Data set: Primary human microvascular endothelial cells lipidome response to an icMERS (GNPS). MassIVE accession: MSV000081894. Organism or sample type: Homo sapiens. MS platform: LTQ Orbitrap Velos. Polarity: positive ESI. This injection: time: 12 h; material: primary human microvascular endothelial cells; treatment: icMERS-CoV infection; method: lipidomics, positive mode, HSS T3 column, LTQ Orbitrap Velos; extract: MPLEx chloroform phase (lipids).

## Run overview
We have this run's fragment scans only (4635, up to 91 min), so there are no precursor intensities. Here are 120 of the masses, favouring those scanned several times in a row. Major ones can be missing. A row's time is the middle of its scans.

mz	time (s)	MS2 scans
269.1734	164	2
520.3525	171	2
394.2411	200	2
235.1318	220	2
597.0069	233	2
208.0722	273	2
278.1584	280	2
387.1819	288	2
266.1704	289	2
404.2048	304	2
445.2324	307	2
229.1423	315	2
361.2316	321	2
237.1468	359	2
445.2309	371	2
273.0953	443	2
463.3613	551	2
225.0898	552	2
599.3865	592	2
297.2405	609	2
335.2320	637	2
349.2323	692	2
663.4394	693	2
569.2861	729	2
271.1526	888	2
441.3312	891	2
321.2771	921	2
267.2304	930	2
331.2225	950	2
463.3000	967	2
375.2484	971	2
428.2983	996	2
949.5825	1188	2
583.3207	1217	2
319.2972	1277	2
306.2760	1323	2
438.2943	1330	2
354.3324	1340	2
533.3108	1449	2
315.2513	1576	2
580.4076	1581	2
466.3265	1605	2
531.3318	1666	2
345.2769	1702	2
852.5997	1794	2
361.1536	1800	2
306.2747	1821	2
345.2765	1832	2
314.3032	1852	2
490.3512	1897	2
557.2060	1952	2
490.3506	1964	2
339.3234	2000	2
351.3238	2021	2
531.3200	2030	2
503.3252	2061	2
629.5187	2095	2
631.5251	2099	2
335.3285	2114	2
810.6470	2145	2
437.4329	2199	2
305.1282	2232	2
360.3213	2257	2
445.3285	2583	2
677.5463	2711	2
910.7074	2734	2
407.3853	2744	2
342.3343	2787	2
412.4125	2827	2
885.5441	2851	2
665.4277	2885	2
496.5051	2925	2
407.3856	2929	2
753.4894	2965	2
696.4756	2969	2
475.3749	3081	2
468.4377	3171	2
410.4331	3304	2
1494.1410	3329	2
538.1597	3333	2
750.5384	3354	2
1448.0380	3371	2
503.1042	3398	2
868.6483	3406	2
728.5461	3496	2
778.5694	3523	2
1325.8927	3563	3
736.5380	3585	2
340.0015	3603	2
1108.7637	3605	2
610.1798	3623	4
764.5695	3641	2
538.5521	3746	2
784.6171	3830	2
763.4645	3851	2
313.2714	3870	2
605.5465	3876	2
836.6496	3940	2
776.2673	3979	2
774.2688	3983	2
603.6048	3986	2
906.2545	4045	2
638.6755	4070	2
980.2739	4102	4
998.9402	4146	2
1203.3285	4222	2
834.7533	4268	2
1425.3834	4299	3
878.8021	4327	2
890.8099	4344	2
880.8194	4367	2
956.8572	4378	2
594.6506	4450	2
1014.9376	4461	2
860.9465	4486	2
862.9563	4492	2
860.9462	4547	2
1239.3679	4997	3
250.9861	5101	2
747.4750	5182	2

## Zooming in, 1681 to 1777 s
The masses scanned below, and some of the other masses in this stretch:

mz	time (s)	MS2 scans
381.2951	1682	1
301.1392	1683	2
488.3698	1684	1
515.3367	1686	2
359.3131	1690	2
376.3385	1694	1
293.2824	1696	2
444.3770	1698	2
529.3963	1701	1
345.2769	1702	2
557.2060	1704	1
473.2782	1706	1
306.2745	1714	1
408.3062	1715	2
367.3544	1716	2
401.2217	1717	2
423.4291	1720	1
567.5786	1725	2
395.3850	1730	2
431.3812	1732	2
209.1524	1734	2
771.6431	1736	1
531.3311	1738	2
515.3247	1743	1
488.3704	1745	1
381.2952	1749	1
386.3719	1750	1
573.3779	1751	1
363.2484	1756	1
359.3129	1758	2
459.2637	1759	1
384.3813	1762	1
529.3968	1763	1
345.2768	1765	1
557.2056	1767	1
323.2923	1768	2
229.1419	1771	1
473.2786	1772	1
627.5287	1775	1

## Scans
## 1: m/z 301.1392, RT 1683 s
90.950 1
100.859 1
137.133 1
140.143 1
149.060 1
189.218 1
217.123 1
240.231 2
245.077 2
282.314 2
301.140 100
Ion formula probably C16H22NaO4+.

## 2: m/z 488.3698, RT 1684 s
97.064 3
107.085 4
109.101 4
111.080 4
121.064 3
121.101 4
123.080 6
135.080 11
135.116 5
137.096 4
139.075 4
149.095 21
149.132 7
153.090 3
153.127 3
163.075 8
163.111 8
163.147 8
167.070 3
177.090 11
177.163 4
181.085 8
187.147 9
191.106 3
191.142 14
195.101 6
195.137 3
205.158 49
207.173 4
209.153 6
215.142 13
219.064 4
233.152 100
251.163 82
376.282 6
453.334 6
Ion formula C30H50NO4+; adduct and structure open. (p = 0.99).
Annotated peaks: 453.334 C30H45O3+ (H2O + NH3 lost); 376.282 C23H38NO3+; 251.163 C15H23O3+; 233.152 C15H21O2+; 215.142 C15H19O+; 209.153 C13H21O2+; 207.173 C14H23O+; 205.158 C14H21O+; 195.101 C11H15O3+; 191.142 C13H19O+; 187.147 C14H19+; 181.085 C10H13O3+; 177.163 C13H21+; 177.090 C11H13O2+; 163.147 C12H19+; 163.111 C11H15O+; 163.075 C10H11O2+; 149.132 C11H17+; 149.095 C10H13O+; 137.096 C9H13O+; 135.116 C10H15+; 135.080 C9H11O+; 123.080 C8H11O+; 121.101 C9H13+; 107.085 C8H11+

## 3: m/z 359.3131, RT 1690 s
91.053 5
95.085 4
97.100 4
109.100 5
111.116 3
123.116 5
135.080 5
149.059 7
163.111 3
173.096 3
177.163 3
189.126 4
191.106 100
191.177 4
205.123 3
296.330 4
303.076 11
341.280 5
Ion formula C21H43O4+; adduct and structure open. This scan alone may not settle the call.

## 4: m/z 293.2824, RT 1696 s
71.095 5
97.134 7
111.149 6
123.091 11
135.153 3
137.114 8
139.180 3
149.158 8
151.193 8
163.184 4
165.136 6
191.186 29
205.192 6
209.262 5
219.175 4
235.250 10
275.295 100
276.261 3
Ion formula C20H37O+; adduct and structure open. This scan alone may not settle the call. Much of the strong signal is not assigned to this ion.

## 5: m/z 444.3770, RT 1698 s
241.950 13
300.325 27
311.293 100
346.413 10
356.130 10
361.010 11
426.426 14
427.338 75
Ranked ion formulas (unconfirmed): C24H50N3O4+, score 0.36.

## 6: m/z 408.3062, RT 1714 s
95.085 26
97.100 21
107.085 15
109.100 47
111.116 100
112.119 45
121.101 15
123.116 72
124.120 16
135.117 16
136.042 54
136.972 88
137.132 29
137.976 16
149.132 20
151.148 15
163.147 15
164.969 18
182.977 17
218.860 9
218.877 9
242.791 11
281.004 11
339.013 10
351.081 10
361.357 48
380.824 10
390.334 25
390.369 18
Small ions: 163.147 C12H19+, 151.148 C11H19+, 149.132 C11H17+, 137.132 C10H17+, 135.117 C10H15+, 123.116 C9H15+, 111.116 C8H15+, 109.100 C8H13+, 107.085 C8H11+, 97.100 C7H13+, 95.085 C7H11+.

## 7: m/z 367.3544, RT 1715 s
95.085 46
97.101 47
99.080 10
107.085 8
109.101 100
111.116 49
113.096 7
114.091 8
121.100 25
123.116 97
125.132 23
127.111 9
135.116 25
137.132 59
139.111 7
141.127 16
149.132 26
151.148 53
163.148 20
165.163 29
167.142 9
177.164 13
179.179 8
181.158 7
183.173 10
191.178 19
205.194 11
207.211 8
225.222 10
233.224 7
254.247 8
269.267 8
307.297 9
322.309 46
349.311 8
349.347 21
Ion C24H47O2+, likely [M+H]+ of C24H46O2; structure open. (p = 0.96).
Annotated peaks: 307.297 C21H39O+ (C3H8O lost); 207.211 C15H27+; 191.178 C14H23+; 183.173 C12H23O+; 181.158 C12H21O+; 179.179 C13H23+; 177.164 C13H21+; 167.142 C11H19O+; 165.163 C12H21+; 163.148 C12H19+; 151.148 C11H19+; 149.132 C11H17+; 141.127 C9H17O+; 139.111 C9H15O+; 137.132 C10H17+; 135.116 C10H15+; 127.111 C8H15O+; 125.132 C9H17+; 123.116 C9H15+; 121.100 C9H13+; 113.096 C7H13O+; 111.116 C8H15+; 109.101 C8H13+; 107.085 C8H11+; 99.080 C6H11O+; 97.101 C7H13+; 95.085 C7H11+

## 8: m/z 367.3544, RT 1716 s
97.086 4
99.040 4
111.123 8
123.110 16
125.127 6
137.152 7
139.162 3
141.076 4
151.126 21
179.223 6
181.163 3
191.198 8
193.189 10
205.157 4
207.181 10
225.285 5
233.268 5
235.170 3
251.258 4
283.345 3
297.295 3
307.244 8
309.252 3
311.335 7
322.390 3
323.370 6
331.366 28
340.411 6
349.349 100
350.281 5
Ion formula probably C24H47O2+.

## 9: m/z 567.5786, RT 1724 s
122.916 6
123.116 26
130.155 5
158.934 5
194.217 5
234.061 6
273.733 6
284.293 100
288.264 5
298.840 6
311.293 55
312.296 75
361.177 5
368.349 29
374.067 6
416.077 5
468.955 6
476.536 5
Ion formula probably C36H75N2O2+. This scan alone may not settle the call. (p = 0.79).
Annotated peaks: 368.349 C23H46NO2+; 311.293 C20H39O2+; 284.293 C18H38NO+; 123.116 C9H15+

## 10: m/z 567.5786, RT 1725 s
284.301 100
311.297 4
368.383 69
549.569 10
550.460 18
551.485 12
Ion formula probably C36H75N2O2+. This scan alone may not settle the call. Much of the strong signal is not assigned to this ion.

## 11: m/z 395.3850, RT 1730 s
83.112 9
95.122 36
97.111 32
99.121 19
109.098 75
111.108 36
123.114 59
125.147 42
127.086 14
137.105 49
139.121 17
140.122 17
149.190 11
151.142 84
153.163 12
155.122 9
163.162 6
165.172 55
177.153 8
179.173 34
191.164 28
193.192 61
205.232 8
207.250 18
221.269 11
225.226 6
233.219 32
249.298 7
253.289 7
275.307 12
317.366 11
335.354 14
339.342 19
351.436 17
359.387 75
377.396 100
Ion formula C26H51O2+; adduct and structure open. This scan alone may not settle the call. Much of the strong signal is not assigned to this ion.

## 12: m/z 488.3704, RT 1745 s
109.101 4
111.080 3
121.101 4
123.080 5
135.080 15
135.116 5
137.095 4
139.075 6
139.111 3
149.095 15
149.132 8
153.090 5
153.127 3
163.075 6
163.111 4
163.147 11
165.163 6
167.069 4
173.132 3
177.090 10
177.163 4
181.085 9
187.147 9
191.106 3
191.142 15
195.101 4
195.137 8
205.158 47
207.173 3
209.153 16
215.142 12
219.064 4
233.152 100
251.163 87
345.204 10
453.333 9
Ion formula C30H50NO4+; adduct and structure open. (p = 0.99).
Annotated peaks: 453.333 C30H45O3+ (H2O + NH3 lost); 345.204 C21H29O4+; 251.163 C15H23O3+; 233.152 C15H21O2+; 219.064 C12H11O4+; 215.142 C15H19O+; 209.153 C13H21O2+; 205.158 C14H21O+; 195.137 C12H19O2+; 195.101 C11H15O3+; 191.142 C13H19O+; 187.147 C14H19+; 181.085 C10H13O3+; 177.090 C11H13O2+; 165.163 C12H21+; 163.147 C12H19+; 163.111 C11H15O+; 163.075 C10H11O2+; 153.090 C9H13O2+; 149.132 C11H17+; 149.095 C10H13O+; 139.075 C8H11O2+; 135.116 C10H15+; 135.080 C9H11O+; 123.080 C8H11O+; 121.101 C9H13+

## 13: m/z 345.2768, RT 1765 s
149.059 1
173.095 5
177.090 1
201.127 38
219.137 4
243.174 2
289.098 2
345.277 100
Ion formula C23H37O2+; adduct and structure open. (p = 0.97).
Annotated peaks: 345.277 C23H37O2+ precursor; 243.174 C17H23O+; 219.137 C14H19O2+; 201.127 C14H17O+; 173.095 C12H13O+

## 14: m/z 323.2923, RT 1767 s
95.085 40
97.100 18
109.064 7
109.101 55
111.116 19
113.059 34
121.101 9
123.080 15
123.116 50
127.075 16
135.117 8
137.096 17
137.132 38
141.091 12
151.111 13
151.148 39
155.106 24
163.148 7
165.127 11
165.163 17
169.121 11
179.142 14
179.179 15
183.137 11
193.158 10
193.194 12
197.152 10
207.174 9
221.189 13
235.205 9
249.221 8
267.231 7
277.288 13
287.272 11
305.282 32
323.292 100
Ion C21H39O2+, likely [M+H]+ of C21H38O2; structure open. (p = 0.81).
Chance of each structure for C21H38O2 [M+H]+: 3-Hexadecyl-5-methylfuran-2(5H)-one, CCCCCCCCCCCCCCCCC1=CC(C)OC1=O: 0.16; something else: 0.84
Annotated peaks: 323.292 C21H39O2+ precursor; 305.282 C21H37O+ (H2O lost); 287.272 C21H35+ (2 H2O lost); 277.288 C20H37+ (CH2O2 lost); 267.231 C17H31O2+ (C4H8 lost); 249.221 C17H29O+ (C4H10O lost); 235.205 C16H27O+ (C5H12O lost); 221.189 C15H25O+; 207.174 C14H23O+; 197.152 C12H21O2+; 193.194 C14H25+; 193.158 C13H21O+; 183.137 C11H19O2+; 179.179 C13H23+; 179.142 C12H19O+; 169.121 C10H17O2+; 165.163 C12H21+; 165.127 C11H17O+; 163.148 C12H19+; 155.106 C9H15O2+; 151.148 C11H19+; 151.111 C10H15O+; 141.091 C8H13O2+; 137.132 C10H17+; 137.096 C9H13O+; 135.117 C10H15+; 127.075 C7H11O2+; 123.116 C9H15+; 123.080 C8H11O+; 121.101 C9H13+; 113.059 C6H9O2+; 111.116 C8H15+; 109.101 C8H13+; 109.064 C7H9O+; 97.100 C7H13+; 95.085 C7H11+

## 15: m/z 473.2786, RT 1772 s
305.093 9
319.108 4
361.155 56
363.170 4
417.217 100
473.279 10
Ion C28H42O4P+, likely [M+H]+ of C28H41O4P; structure open. (p = 0.92). Class: Organic phosphoric acids and derivatives.
Chance of each structure for C28H41O4P [M+H]+: CC(C)(C)c1cc2c(c(C(C)(C)C)c1)OP(=O)(O)Oc1c-2cc(C(C)(C)C)cc1C(C)(C)C: 0.49; CCCc1cc2c(c(C(C)(C)C)c1)OP(=O)(O)Oc1c(cc(CCC)cc1C(C)(C)C)CC2: 0.03; something else: 0.48
Annotated peaks: 473.279 C28H42O4P+ precursor; 417.217 C24H34O4P+ (C4H8 lost); 361.155 C20H26O4P+; 305.093 C16H18O4P+

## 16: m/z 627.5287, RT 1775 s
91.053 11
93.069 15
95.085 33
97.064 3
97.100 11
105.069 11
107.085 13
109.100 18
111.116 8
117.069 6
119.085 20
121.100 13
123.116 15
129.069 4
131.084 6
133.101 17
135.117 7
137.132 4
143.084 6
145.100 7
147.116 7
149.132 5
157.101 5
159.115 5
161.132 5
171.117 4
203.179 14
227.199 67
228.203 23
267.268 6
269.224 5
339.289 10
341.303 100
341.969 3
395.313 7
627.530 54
Ion C41H71O4+, likely [M+H-H2O]+ of C41H72O5; structure open. (p = 0.92). Class: Glycerolipids.
Annotated peaks: 627.530 C41H71O4+ precursor; 395.313 C24H43O4+; 341.303 C21H41O3+; 339.289 C21H39O3+; 269.224 C20H29+; 267.268 C18H35O+; 227.199 C14H27O2+; 203.179 C15H23+; 161.132 C12H17+; 159.115 C12H15+; 157.101 C12H13+; 149.132 C11H17+; 147.116 C11H15+; 145.100 C11H13+; 143.084 C11H11+; 137.132 C10H17+; 135.117 C10H15+; 133.101 C10H13+; 131.084 C10H11+; 123.116 C9H15+; 121.100 C9H13+; 119.085 C9H11+; 117.069 C9H9+; 111.116 C8H15+; 109.100 C8H13+; 107.085 C8H11+; 105.069 C8H9+; 97.100 C7H13+; 95.085 C7H11+; 93.069 C7H9+; 91.053 C7H7+

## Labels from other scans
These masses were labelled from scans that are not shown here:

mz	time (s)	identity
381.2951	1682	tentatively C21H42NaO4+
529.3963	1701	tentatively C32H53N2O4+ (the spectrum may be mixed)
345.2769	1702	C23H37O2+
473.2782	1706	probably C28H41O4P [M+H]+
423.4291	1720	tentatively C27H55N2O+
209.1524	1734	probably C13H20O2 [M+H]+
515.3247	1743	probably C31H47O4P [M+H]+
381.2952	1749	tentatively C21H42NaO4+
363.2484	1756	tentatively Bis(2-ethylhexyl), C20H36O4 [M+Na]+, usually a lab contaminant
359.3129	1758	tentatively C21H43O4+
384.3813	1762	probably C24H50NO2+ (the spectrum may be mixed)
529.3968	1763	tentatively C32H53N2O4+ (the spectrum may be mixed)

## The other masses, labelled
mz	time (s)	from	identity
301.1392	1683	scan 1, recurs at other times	tentatively C16H22NaO4+ (perhaps background, or a peak's tail)
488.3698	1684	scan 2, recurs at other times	C30H50NO4+ (perhaps background, or a peak's tail)
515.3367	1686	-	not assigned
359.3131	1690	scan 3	probably C21H43O4+
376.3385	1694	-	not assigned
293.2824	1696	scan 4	probably C20H37O+ (the spectrum may be mixed)
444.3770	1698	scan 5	not assigned
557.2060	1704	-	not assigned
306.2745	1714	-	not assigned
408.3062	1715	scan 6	not assigned
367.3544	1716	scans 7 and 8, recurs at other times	probably C24H46O2 [M+H]+ (perhaps background, or a peak's tail)
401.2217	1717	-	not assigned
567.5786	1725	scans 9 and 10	tentatively C36H75N2O2+
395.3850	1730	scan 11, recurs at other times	probably C26H51O2+ (the spectrum may be mixed) (perhaps background, or a peak's tail)
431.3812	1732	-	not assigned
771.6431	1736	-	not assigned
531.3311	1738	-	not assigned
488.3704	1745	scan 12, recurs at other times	C30H50NO4+ (perhaps background, or a peak's tail)
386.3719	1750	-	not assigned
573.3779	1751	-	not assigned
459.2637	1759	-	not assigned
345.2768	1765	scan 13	C23H37O2+
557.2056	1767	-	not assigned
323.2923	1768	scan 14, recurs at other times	probably C21H38O2 [M+H]+ (perhaps background, or a peak's tail)
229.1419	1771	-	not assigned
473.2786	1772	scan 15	probably C28H41O4P [M+H]+
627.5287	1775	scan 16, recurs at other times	probably C41H72O5 [M+H-H2O]+ (perhaps background, or a peak's tail)